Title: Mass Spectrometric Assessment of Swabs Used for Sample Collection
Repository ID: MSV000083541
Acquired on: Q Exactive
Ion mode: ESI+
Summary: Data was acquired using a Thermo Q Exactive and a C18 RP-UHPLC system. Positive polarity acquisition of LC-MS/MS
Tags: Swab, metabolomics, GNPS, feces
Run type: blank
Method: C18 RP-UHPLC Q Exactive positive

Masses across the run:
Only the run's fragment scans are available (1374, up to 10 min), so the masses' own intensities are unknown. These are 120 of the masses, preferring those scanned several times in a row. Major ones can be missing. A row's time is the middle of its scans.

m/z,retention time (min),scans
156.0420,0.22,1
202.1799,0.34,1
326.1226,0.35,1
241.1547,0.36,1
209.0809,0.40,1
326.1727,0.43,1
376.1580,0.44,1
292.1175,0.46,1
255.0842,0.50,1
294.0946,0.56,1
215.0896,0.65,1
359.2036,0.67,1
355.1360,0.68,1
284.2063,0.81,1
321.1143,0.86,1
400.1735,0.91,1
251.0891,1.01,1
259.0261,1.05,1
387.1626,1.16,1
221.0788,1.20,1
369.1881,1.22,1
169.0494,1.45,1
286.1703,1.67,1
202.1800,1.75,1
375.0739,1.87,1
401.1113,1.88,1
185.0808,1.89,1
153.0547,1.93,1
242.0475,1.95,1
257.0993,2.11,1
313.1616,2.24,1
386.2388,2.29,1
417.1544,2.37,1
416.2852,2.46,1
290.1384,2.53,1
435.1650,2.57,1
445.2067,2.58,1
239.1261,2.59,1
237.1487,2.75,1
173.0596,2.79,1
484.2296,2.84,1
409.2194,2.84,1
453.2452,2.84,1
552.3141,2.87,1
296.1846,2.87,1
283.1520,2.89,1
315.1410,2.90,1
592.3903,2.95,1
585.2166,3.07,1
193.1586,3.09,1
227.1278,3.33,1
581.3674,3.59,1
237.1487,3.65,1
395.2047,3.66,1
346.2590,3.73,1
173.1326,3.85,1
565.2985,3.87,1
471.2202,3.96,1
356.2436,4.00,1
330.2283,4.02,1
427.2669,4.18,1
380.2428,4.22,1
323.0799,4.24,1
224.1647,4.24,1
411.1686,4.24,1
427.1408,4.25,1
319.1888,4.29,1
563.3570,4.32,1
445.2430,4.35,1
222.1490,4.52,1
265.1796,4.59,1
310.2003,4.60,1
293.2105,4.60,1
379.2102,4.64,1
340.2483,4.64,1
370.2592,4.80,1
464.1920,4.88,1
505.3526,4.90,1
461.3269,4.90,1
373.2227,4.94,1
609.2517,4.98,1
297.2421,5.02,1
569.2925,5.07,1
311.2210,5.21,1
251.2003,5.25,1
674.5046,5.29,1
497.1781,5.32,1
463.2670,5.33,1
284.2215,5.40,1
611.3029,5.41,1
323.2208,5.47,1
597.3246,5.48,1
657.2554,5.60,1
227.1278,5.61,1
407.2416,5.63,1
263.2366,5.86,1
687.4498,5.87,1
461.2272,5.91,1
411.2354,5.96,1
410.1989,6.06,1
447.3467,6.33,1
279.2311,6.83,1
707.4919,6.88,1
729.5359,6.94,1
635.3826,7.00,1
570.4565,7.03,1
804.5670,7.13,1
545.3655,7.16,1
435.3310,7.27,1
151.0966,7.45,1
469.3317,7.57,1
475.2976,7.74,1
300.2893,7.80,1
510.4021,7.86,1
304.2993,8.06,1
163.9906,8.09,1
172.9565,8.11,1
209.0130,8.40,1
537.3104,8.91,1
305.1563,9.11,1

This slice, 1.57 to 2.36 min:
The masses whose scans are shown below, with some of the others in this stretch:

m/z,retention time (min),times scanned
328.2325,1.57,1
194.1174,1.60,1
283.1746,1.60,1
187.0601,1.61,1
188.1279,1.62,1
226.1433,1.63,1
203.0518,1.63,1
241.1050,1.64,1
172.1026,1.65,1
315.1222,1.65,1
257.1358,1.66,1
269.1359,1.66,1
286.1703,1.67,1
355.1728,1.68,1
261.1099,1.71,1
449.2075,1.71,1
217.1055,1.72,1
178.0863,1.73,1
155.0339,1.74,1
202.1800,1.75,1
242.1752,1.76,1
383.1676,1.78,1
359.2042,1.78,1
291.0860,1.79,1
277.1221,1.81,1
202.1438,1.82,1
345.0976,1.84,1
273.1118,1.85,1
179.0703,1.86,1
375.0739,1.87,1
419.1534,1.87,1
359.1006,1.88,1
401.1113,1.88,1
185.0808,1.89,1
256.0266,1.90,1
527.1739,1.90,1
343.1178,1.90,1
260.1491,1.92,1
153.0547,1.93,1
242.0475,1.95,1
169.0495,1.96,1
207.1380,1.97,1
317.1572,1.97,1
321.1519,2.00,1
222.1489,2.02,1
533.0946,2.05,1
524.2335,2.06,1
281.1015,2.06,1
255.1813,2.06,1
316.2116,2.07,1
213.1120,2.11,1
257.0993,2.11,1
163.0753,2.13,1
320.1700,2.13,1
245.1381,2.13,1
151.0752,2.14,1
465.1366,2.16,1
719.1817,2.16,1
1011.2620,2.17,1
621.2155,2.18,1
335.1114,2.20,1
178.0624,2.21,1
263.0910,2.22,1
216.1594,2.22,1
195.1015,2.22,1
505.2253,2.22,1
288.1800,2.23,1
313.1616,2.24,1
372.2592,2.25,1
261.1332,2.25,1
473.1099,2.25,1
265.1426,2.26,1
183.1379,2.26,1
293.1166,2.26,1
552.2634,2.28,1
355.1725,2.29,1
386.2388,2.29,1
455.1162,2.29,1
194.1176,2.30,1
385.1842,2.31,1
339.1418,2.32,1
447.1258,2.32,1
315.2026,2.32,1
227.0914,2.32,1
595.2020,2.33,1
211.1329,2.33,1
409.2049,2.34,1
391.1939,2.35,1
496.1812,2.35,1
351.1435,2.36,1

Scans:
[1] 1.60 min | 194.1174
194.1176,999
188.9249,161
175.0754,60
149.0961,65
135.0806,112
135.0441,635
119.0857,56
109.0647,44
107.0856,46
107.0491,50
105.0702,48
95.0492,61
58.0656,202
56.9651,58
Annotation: The ion is C11H16NO2+. Confidence 1.00.
Peaks: 95.0492: C6H7O+ (loss of C5H9NO); 105.0702: C8H9+ (loss of C3H7NO2); 107.0491: C7H7O+ (loss of C4H9NO); 107.0856: C8H11+ (loss of C3H5NO2); 109.0647: C7H9O+ (loss of C4H7NO); 119.0857: C9H11+ (loss of C2H5NO2); 135.0441: C8H7O2+ (loss of C3H9N); 135.0806: C9H11O+ (loss of C2H5NO); 149.0961: C10H13O+ (loss of CH3NO); 194.1176: C11H16NO2+ precursor

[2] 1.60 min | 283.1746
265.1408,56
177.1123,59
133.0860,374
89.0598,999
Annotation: [M+H]+, C12H26O7, OCCOCCOCCOCCOCCOCCO, Hexaethylene glycol [level 2]. Belongs to Organic oxygen compounds > Organooxygen compounds.
Peaks: 89.0598: C4H9O2+ (loss of C8H18O5); 133.0860: C6H13O3+ (loss of C6H14O4); 177.1123: C8H17O4+ (loss of C4H10O3)

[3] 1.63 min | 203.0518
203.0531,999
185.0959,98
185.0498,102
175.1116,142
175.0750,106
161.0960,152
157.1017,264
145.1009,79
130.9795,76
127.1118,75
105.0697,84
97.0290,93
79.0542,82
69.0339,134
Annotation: Best ion formula, uncertain: C6H12NaO6+. Possibly formed in the source.

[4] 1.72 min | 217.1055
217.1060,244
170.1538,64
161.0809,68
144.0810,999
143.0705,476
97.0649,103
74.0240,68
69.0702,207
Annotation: Fragments with one fitting formula: 143.0705 C7H11O3+, 97.0649 C6H9O+, 69.0702 C5H9+. Formula: undetermined. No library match.

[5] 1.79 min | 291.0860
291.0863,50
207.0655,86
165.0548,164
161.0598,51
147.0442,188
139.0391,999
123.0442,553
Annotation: [M+H]+ of epicatechin (C15H14O6); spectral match. Oc1cc(O)c2c(c1)OC(c1ccc(O)c(O)c1)C(O)C2 Could also be 3`,4,4`,5,7-Pentahydroxyflavan (Oc1cc(O)c2c(c1)OC(c1ccc(O)c(O)c1)CC2O). Belongs to Flavonoids.
Peaks: 123.0442: C7H7O2+ (loss of C8H8O4); 139.0391: C7H7O3+ (loss of C8H8O3); 147.0442: C9H7O2+ (loss of C6H8O4); 161.0598: C10H9O2+ (loss of C5H6O4); 165.0548: C9H9O3+ (loss of C6H6O3); 207.0655: C11H11O4+ (loss of C4H4O2); 291.0863: C15H15O6+ precursor

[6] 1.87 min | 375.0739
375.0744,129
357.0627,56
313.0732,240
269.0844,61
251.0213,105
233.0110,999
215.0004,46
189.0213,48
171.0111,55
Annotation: Formula candidates: C15H19O9S+ 0.65. If right, neutral C15H18O9S, [M+H]+. Under C15H19O9S+: fragment formulas: 357.0627 C15H17O8S+, 313.0732 C14H17O6S+, 269.0844 C13H17O4S+, 251.0213 C8H11O7S+, 233.0110 C8H9O6S+, 215.0004 C8H7O5S+, 189.0213 C7H9O4S+, 171.0111 C7H7O3S+. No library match.

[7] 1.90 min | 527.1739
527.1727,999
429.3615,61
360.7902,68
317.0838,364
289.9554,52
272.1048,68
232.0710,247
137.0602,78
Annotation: Likely formula C22H32O13 ([M+Na]+, ion C22H32NaO13+). Confidence 0.89. Class: Organooxygen compounds. A better scan would help confirm this.
Candidates for C22H32O13 [M+Na]+, with the chance of each: COc1cc(C=CCO)cc(OC)c1OC1OC(CO)C(O)C(O)C1OC1OCC(O)(CO)C1O 0.15; Tinosinen, COc1cc(C=CCO)cc(OC)c1OC1OC(CO)C(O)C(OC2OCC(O)(CO)C2O)C1O 0.13; COc1cc(C=CCO)cc(OC)c1OC1OC(CO)C(O)C(OC2OCC(O)(OC)C2O)C1O 0.03; not listed 0.69
Peaks: 137.0602: C8H9O2+; 232.0710: C11H13NaO4+•; 272.1048: C16H16O4+•; 317.0838: C11H18NaO9+; 527.1727: C22H32NaO13+ precursor

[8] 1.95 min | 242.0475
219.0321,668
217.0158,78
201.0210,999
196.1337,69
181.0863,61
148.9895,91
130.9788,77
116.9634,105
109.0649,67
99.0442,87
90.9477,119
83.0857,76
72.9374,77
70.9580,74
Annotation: Reads as iron adduct ion (FeC9H16NO3+). Confidence 0.84.

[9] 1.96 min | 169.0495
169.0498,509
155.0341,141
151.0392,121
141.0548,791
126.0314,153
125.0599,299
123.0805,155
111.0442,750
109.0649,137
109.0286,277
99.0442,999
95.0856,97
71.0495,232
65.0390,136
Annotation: The ion is C8H9O4+. Confidence 1.00.
Peaks: 65.0390: C5H5+ (loss of C3H4O4); 71.0495: C4H7O+ (loss of C4H2O3); 99.0442: C5H7O2+ (loss of C3H2O2); 109.0286: C6H5O2+ (loss of C2H4O2); 111.0442: C6H7O2+ (loss of C2H2O2); 125.0599: C7H9O2+ (loss of CO2); 126.0314: C6H6O3+•; 141.0548: C7H9O3+ (loss of CO); 151.0392: C8H7O3+ (loss of H2O); 155.0341: C7H7O4+ (loss of CH2); 169.0498: C8H9O4+ precursor

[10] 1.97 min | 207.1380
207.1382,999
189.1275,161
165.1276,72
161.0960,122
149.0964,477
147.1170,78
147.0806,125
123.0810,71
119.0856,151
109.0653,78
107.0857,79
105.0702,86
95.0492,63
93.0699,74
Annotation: Likely formula C13H18O2 ([M+H]+, ion C13H19O2+). Confidence 0.79.
Candidates for C13H18O2 [M+H]+, with the chance of each: 4-Oxo-b-ionone, CC(=O)C=CC1=C(C)C(=O)CCC1(C)C 0.07; CC1=CCC2(O1)C(C)=CC(=O)CC2(C)C 0.06; 3,5,5-trimethyl-4-[(E)-3-oxobut-1-enyl]cyclohex-3-en-1-one, CC(=O)C=CC1=C(C)CC(=O)CC1(C)C 0.05; not listed 0.82
Peaks: 93.0699: C7H9+ (loss of C6H10O2); 95.0492: C6H7O+ (loss of C7H12O); 105.0702: C8H9+ (loss of C5H10O2); 107.0857: C8H11+ (loss of C5H8O2); 109.0653: C7H9O+ (loss of C6H10O); 119.0856: C9H11+ (loss of C4H8O2); 123.0810: C8H11O+ (loss of C5H8O); 147.0806: C10H11O+ (loss of C3H8O); 147.1170: C11H15+ (loss of C2H4O2); 149.0964: C10H13O+ (loss of C3H6O); 161.0960: C11H13O+ (loss of C2H6O); 165.1276: C11H17O+ (loss of C2H2O); 189.1275: C13H17O+ (loss of H2O); 207.1382: C13H19O2+ precursor

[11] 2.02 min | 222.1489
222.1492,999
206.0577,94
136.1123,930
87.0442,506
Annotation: The ion is C13H20NO2+. Confidence 1.00.
Peaks: 87.0442: C4H7O2+ (loss of C9H13N); 136.1123: C9H14N+ (loss of C4H6O2); 222.1492: C13H20NO2+ precursor

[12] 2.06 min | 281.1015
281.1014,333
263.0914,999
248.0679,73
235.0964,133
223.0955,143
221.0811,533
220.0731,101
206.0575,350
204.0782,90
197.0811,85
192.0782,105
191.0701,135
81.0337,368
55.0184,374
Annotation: The ion is C14H17O6+. Confidence 0.99.
Peaks: 55.0184: C3H3O+; 81.0337: C5H5O+; 191.0701: C11H11O3+ (loss of C3H6O3); 192.0782: C11H12O3+•; 197.0811: C10H13O4+ (loss of C4H4O2); 206.0575: C11H10O4+•; 220.0731: C12H12O4+•; 221.0811: C12H13O4+ (loss of C2H4O2); 235.0964: C13H15O4+ (loss of CH2O2); 263.0914: C14H15O5+ (loss of H2O); 281.1014: C14H17O6+ precursor

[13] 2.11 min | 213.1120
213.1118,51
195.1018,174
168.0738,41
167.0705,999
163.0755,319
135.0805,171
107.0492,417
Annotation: The ion is C11H17O4+. Confidence 1.00. Class: Phenols.
Peaks: 107.0492: C7H7O+ (loss of C4H10O3); 135.0805: C9H11O+ (loss of C2H6O3); 163.0755: C10H11O2+; 167.0705: C9H11O3+ (loss of C2H6O); 195.1018: C11H15O3+ (loss of H2O); 213.1118: C11H17O4+ precursor

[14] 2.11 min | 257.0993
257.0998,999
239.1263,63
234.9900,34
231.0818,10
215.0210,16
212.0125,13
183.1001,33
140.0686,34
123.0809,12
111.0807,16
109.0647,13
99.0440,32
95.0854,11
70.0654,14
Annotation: Mass differences fit C2H2O3 to 183.1001. Fragments with one fitting formula: 111.0807 C7H11O+, 99.0440 C5H7O2+, 95.0854 C7H11+, 70.0654 C4H8N+. Formula: undetermined. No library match.

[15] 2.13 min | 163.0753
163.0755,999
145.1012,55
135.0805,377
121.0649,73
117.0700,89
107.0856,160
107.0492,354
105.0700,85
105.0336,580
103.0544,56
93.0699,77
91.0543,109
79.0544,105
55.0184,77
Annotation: The ion is C10H11O2+. Possibly formed in the source. Confidence 1.00.
Peaks: 55.0184: C3H3O+ (loss of C7H8O); 79.0544: C6H7+ (loss of C4H4O2); 91.0543: C7H7+ (loss of C3H4O2); 93.0699: C7H9+ (loss of C3H2O2); 103.0544: C8H7+ (loss of C2H4O2); 105.0336: C7H5O+ (loss of C3H6O); 105.0700: C8H9+ (loss of C2H2O2); 107.0492: C7H7O+ (loss of C3H4O); 107.0856: C8H11+ (loss of C2O2); 117.0700: C9H9+ (loss of CH2O2); 121.0649: C8H9O+ (loss of C2H2O); 135.0805: C9H11O+ (loss of CO); 163.0755: C10H11O2+ precursor

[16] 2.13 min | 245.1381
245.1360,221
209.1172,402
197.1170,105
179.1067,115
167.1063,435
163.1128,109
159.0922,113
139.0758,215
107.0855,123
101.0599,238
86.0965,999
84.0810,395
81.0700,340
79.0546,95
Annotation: Mass differences fit 2 H2O to 209.1172. Fragments with one fitting formula: 139.0758 C8H11O2+, 107.0855 C8H11+, 101.0599 C5H9O2+, 86.0965 C5H12N+, 84.0810 C5H10N+, 81.0700 C6H9+, 79.0546 C6H7+. Formula: undetermined. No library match.

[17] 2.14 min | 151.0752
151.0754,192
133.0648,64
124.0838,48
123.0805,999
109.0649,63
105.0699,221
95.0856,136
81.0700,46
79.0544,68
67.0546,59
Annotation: The ion is C9H11O2+. Confidence 1.00.
Peaks: 67.0546: C5H7+ (loss of C4H4O2); 79.0544: C6H7+ (loss of C3H4O2); 81.0700: C6H9+ (loss of C3H2O2); 95.0856: C7H11+ (loss of C2O2); 105.0699: C8H9+ (loss of CH2O2); 109.0649: C7H9O+ (loss of C2H2O); 123.0805: C8H11O+ (loss of CO); 133.0648: C9H9O+ (loss of H2O); 151.0754: C9H11O2+ precursor

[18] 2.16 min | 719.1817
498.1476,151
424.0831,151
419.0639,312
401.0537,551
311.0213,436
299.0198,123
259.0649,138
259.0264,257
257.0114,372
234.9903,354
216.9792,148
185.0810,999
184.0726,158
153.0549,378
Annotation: Fragments with one fitting formula: 153.0549 C8H9O3+. Formula: undetermined. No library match.

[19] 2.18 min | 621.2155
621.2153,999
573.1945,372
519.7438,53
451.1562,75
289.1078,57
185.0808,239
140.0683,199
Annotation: The ion is C28H38NaO14+. A better scan would help confirm this. Confidence 0.91.
Peaks: 185.0808: C9H13O4+; 289.1078: C16H17O5+; 451.1562: C20H28NaO10+ (loss of C8H10O4); 573.1945: C27H34NaO12+ (loss of CH4O2); 621.2153: C28H38NaO14+ precursor

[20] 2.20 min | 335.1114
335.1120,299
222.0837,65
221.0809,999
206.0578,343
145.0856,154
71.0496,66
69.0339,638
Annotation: Best ion formula, uncertain: C17H19O7+. Confidence 0.58.
Peaks: 69.0339: C4H5O+; 71.0496: C4H7O+; 145.0856: C7H13O3+ (loss of C10H6O4); 206.0578: C11H10O4+•; 221.0809: C12H13O4+ (loss of C5H6O3); 335.1120: C17H19O7+ precursor

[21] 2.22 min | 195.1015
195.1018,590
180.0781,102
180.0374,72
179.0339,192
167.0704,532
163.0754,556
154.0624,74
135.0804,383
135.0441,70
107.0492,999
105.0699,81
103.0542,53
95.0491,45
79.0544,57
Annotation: The ion is C11H15O3+. Confidence 1.00.
Peaks: 79.0544: C6H7+ (loss of C5H8O3); 95.0491: C6H7O+ (loss of C5H8O2); 103.0542: C8H7+ (loss of C3H8O3); 105.0699: C8H9+ (loss of C3H6O3); 107.0492: C7H7O+ (loss of C4H8O2); 135.0441: C8H7O2+ (loss of C3H8O); 135.0804: C9H11O+ (loss of C2H4O2); 163.0754: C10H11O2+ (loss of CH4O); 167.0704: C9H11O3+ (loss of C2H4); 180.0781: C10H12O3+•; 195.1018: C11H15O3+ precursor

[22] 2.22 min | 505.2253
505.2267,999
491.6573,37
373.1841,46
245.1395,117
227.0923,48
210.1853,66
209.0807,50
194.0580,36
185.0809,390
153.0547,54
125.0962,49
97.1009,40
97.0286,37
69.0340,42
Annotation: Mass differences fit C5H8O4 to 373.1841. Fragments with one fitting formula: 153.0547 C8H9O3+, 125.0962 C8H13O+, 97.1009 C7H13+, 97.0286 C5H5O2+, 69.0340 C4H5O+. Formula: undetermined. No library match.

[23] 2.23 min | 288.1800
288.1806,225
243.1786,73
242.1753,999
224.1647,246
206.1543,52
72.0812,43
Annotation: Likely formula C14H25NO5 ([M+H]+, ion C14H26NO5+). Confidence 0.98.
Peaks: 72.0812: C4H10N+; 206.1543: C13H20NO+; 224.1647: C13H22NO2+ (loss of CH2O2 + H2O); 242.1753: C13H24NO3+ (loss of CH2O2); 288.1806: C14H26NO5+ precursor

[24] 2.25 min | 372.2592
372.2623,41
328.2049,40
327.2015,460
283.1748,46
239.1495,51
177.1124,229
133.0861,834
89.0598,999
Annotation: Likely formula C16H34O8 ([M+NH4]+, ion C16H38NO8+). Confidence 0.95. Class: Organooxygen compounds.
Candidates for C16H34O8 [M+NH4]+, with the chance of each: CCOCCOCCOCCOCCOCCOCCOCCO 0.20; not listed 0.80
Peaks: 89.0598: C4H9O2+; 133.0861: C6H13O3+; 177.1124: C8H17O4+; 239.1495: C10H23O6+ (loss of C6H15NO2); 283.1748: C12H27O7+ (loss of C4H11NO); 327.2015: C14H31O8+ (loss of C2H7N); 372.2623: C16H38NO8+ precursor

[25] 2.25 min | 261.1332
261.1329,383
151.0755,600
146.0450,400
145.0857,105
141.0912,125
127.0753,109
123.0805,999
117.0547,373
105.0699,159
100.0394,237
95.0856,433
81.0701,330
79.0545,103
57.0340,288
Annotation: The ion is C12H21O6+. A better scan would help confirm this. Confidence 0.96.
Peaks: 57.0340: C3H5O+; 79.0545: C6H7+ (loss of C6H14O6); 81.0701: C6H9+ (loss of C6H12O6); 95.0856: C7H11+ (loss of C5H10O6); 105.0699: C8H9+; 117.0547: C5H9O3+ (loss of C7H12O3); 123.0805: C8H11O+ (loss of C4H10O5); 127.0753: C7H11O2+ (loss of C5H10O4); 141.0912: C8H13O2+ (loss of C4H8O4); 145.0857: C7H13O3+ (loss of C5H8O3); 151.0755: C9H11O2+; 261.1329: C12H21O6+ precursor

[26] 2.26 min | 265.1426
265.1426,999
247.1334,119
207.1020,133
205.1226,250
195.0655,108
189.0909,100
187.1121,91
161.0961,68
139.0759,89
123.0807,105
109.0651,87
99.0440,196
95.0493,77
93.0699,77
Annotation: The ion is C15H21O4+. Confidence 1.00.
Peaks: 93.0699: C7H9+ (loss of C8H12O4); 95.0493: C6H7O+ (loss of C9H14O3); 99.0440: C5H7O2+ (loss of C10H14O2); 109.0651: C7H9O+ (loss of C8H12O3); 123.0807: C8H11O+ (loss of C7H10O3); 139.0759: C8H11O2+ (loss of C7H10O2); 161.0961: C11H13O+ (loss of C4H8O3); 187.1121: C13H15O+ (loss of C2H6O3); 189.0909: C12H13O2+ (loss of C3H8O2); 195.0655: C10H11O4+ (loss of C5H10); 205.1226: C13H17O2+ (loss of C2H4O2); 207.1020: C12H15O3+ (loss of C3H6O); 247.1334: C15H19O3+ (loss of H2O); 265.1426: C15H21O4+ precursor

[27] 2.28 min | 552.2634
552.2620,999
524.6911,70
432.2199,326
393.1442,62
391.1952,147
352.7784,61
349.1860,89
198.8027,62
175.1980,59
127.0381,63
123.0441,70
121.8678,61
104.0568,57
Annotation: Mass differences fit C8H13NO5 to 349.1860. Fragments with one fitting formula: 123.0441 C7H7O2+. Formula: undetermined. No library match.

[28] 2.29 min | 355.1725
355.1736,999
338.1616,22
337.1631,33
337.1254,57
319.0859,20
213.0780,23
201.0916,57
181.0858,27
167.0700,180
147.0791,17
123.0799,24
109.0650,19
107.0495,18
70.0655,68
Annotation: Mass differences fit H2O to 337.1631. Fragments with one fitting formula: 109.0650 C7H9O+, 107.0495 C7H7O+, 70.0655 C4H8N+. Formula: undetermined. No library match.

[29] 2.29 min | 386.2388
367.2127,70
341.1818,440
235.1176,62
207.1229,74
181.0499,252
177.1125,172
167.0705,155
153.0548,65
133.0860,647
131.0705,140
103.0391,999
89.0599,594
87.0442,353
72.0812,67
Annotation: Likely formula C16H32O9 ([M+NH4]+, ion C16H36NO9+). Confidence 0.84.
Candidates for C16H32O9 [M+NH4]+, with the chance of each: CCOC(=O)COCCOCCOCCOCCOCCOCCO 0.15; not listed 0.85
Peaks: 87.0442: C4H7O2+; 89.0599: C4H9O2+; 103.0391: C4H7O3+; 131.0705: C6H11O3+; 133.0860: C6H13O3+; 153.0548: C8H9O3+; 167.0705: C9H11O3+; 177.1125: C8H17O4+; 181.0499: C9H9O4+; 207.1229: C9H19O5+ (loss of C7H17NO4); 341.1818: C14H29O9+ (loss of C2H7N)

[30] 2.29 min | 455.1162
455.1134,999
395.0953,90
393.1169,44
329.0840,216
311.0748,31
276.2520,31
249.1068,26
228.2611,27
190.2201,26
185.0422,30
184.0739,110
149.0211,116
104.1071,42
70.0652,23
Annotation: Mass differences fit C2H4O2 to 395.0953. Fragments with one fitting formula: 104.1071 C5H14NO+, 70.0652 C4H8N+. Formula: undetermined. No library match.

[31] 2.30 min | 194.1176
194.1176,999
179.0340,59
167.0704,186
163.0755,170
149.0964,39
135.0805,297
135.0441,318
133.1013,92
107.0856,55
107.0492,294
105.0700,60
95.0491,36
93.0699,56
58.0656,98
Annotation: Likely formula C11H15NO2 ([M+H]+, ion C11H16NO2+). Confidence 0.85.
Peaks: 58.0656: C3H8N+ (loss of C8H8O2); 93.0699: C7H9+ (loss of C4H7NO2); 95.0491: C6H7O+ (loss of C5H9NO); 105.0700: C8H9+ (loss of C3H7NO2); 107.0492: C7H7O+ (loss of C4H9NO); 107.0856: C8H11+ (loss of C3H5NO2); 133.1013: C10H13+ (loss of CH3NO2); 135.0441: C8H7O2+ (loss of C3H9N); 135.0805: C9H11O+ (loss of C2H5NO); 149.0964: C10H13O+ (loss of CH3NO); 163.0755: C10H11O2+ (loss of CH5N); 194.1176: C11H16NO2+ precursor

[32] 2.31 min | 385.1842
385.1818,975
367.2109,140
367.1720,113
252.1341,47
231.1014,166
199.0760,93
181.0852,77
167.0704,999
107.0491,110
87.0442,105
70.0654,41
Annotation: Fragments with one fitting formula: 107.0491 C7H7O+, 87.0442 C4H7O2+. Formula candidates: C17H30NaO8+ 0.28; C13H30N4O7P+ 0.13. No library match.

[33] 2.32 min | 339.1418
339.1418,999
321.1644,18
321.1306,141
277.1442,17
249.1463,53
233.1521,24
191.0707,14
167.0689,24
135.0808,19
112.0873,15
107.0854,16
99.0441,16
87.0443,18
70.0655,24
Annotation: Fragments with one fitting formula: 135.0808 C9H11O+, 112.0873 C5H10N3+, 107.0854 C8H11+, 99.0441 C5H7O2+, 87.0443 C4H7O2+, 70.0655 C4H8N+. Formula: undetermined. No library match.

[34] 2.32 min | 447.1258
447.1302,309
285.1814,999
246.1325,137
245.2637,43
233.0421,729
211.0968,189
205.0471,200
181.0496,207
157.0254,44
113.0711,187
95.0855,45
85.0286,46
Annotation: Best ion formula, uncertain: C20H24NaO10+. Confidence 0.63.
Peaks: 85.0286: C4H5O2+; 95.0855: C7H11+; 157.0254: C8H6NaO2+; 181.0496: C9H9O4+; 205.0471: C9H10NaO4+; 211.0968: C11H15O4+; 233.0421: C10H10NaO5+; 447.1302: C20H24NaO10+ precursor

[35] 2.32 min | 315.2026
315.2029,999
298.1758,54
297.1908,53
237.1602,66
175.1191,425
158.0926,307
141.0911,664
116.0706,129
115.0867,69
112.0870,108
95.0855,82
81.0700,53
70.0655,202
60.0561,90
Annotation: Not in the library, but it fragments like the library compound (CCCC=CC(=O)NC(CCCNC(=N)N)C(=O)O) offset by +44.0262 = +C2H4O. (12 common, 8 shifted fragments) Likely C14H26N4O4, observed as [M+H]+. The scaffold is a hypothesis.
Peaks: 70.0655: C4H8N+; 112.0870: C5H10N3+; 115.0867: C5H11N2O+; 116.0706: C5H10NO2+ (loss of C9H17N3O2); 141.0911: C8H13O2+ (loss of C6H14N4O2); 158.0926: C6H12N3O2+ (loss of C8H15NO2); 175.1191: C6H15N4O2+ (loss of C8H12O2); 237.1602: C13H21N2O2+ (loss of CH6N2O2); 298.1758: C14H24N3O4+ (loss of NH3); 315.2029: C14H27N4O4+ precursor

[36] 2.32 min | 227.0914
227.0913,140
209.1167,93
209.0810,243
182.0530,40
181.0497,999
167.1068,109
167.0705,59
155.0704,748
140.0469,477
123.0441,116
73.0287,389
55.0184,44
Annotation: [M+H]+ of C11H14O5; a weak lead is COc1cc(C(=O)CCO)cc(OC)c1O or something close to it. Confidence 0.50. Class: Organooxygen compounds.
Candidates for C11H14O5 [M+H]+, with the chance of each: COc1cc(C(=O)CCO)cc(OC)c1O 0.26; COc1cc(C(=O)CCO)cc(CO)c1O 0.03; not listed 0.71
Peaks: 55.0184: C3H3O+ (loss of C8H12O4); 73.0287: C3H5O2+ (loss of C8H10O3); 123.0441: C7H7O2+ (loss of C4H8O3); 140.0469: C7H8O3+•; 155.0704: C8H11O3+ (loss of C3H4O2); 167.0705: C9H11O3+ (loss of C2H4O2); 181.0497: C9H9O4+ (loss of C2H6O); 209.0810: C11H13O4+ (loss of H2O); 227.0913: C11H15O5+ precursor

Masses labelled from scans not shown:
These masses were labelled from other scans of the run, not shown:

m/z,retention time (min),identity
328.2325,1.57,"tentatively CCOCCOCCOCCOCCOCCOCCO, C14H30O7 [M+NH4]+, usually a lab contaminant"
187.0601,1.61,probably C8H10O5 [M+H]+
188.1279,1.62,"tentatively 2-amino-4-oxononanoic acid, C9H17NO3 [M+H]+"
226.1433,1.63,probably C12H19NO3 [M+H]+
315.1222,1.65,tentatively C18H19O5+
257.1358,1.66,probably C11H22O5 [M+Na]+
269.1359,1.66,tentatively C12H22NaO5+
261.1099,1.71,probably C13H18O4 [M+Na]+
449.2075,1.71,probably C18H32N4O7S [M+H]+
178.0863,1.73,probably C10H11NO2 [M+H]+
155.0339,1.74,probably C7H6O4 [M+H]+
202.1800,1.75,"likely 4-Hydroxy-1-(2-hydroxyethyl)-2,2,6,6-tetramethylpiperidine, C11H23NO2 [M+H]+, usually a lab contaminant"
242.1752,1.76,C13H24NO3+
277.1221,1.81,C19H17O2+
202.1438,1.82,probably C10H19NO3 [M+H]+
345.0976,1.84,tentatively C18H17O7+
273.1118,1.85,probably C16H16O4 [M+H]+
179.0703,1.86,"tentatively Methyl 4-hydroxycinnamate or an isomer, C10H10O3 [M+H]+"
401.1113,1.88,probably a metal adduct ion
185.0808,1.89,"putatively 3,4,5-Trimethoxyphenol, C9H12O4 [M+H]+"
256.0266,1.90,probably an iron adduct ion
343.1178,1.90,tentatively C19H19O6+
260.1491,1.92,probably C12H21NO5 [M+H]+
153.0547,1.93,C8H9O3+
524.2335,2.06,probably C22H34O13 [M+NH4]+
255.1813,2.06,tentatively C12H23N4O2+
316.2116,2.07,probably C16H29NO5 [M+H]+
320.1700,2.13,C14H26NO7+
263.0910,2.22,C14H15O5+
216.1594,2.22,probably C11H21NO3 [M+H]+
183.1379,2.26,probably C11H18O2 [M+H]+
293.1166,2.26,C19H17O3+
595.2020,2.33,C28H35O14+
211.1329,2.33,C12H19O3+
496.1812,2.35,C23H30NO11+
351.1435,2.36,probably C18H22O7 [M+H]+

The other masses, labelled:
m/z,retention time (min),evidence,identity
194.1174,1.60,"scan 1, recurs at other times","C11H16NO2+ (perhaps background, or a peak's tail)"
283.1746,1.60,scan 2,"putatively Hexaethylene glycol, C12H26O7 [M+H]+, usually a lab contaminant"
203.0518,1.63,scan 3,tentatively C6H12NaO6+
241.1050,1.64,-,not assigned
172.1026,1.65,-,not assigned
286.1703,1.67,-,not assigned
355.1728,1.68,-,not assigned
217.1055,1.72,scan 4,not assigned
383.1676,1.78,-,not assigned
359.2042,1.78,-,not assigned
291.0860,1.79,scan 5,"putatively epicatechin or an isomer, C15H14O6 [M+H]+"
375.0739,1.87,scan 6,not assigned
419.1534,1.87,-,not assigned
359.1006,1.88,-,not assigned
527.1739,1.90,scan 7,probably C22H32O13 [M+Na]+
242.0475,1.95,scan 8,probably an iron adduct ion
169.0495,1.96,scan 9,C8H9O4+
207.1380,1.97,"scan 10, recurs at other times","probably C13H18O2 [M+H]+ (perhaps background, or a peak's tail)"
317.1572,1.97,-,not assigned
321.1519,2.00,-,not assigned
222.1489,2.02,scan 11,C13H20NO2+
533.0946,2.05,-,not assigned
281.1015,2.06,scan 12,C14H17O6+
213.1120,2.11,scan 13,C11H17O4+
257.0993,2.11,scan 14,not assigned
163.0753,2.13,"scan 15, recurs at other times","C10H11O2+ (perhaps background, or a peak's tail)"
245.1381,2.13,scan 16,not assigned
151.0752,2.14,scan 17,C9H11O2+
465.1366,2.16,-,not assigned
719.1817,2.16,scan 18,not assigned
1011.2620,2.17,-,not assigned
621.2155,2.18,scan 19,probably C28H38NaO14+
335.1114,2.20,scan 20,tentatively C17H19O7+
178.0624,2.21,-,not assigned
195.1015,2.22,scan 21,C11H15O3+
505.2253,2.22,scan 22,not assigned
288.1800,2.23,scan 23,probably C14H25NO5 [M+H]+
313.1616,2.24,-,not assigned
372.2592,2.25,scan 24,"probably C16H34O8 [M+NH4]+, in a PEG-type series, so probably a contaminant"
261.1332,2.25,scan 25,probably C12H21O6+
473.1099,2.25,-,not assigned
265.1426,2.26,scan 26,C15H21O4+
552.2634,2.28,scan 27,not assigned
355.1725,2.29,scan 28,not assigned
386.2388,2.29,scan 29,probably C16H32O9 [M+NH4]+
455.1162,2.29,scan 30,not assigned
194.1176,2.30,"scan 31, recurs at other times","probably C11H15NO2 [M+H]+ (perhaps background, or a peak's tail)"
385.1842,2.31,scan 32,not assigned
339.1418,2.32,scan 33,not assigned
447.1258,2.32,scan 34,tentatively C20H24NaO10+
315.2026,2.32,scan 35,probably C14H26N4O4 [M+H]+
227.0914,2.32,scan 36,"tentatively COc1cc(C(=O)CCO)cc(OC)c1O or an isomer, C11H14O5 [M+H]+"
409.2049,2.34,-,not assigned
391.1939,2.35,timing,probably [M+Na]+ of the molecule that gives 386.2388 (C16H32O9)

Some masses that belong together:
- At 2.29 min, 2 masses probably come from one molecule, C16H32O9: 386.2388 [M+NH4]+ and 391.1939 [M+Na]+.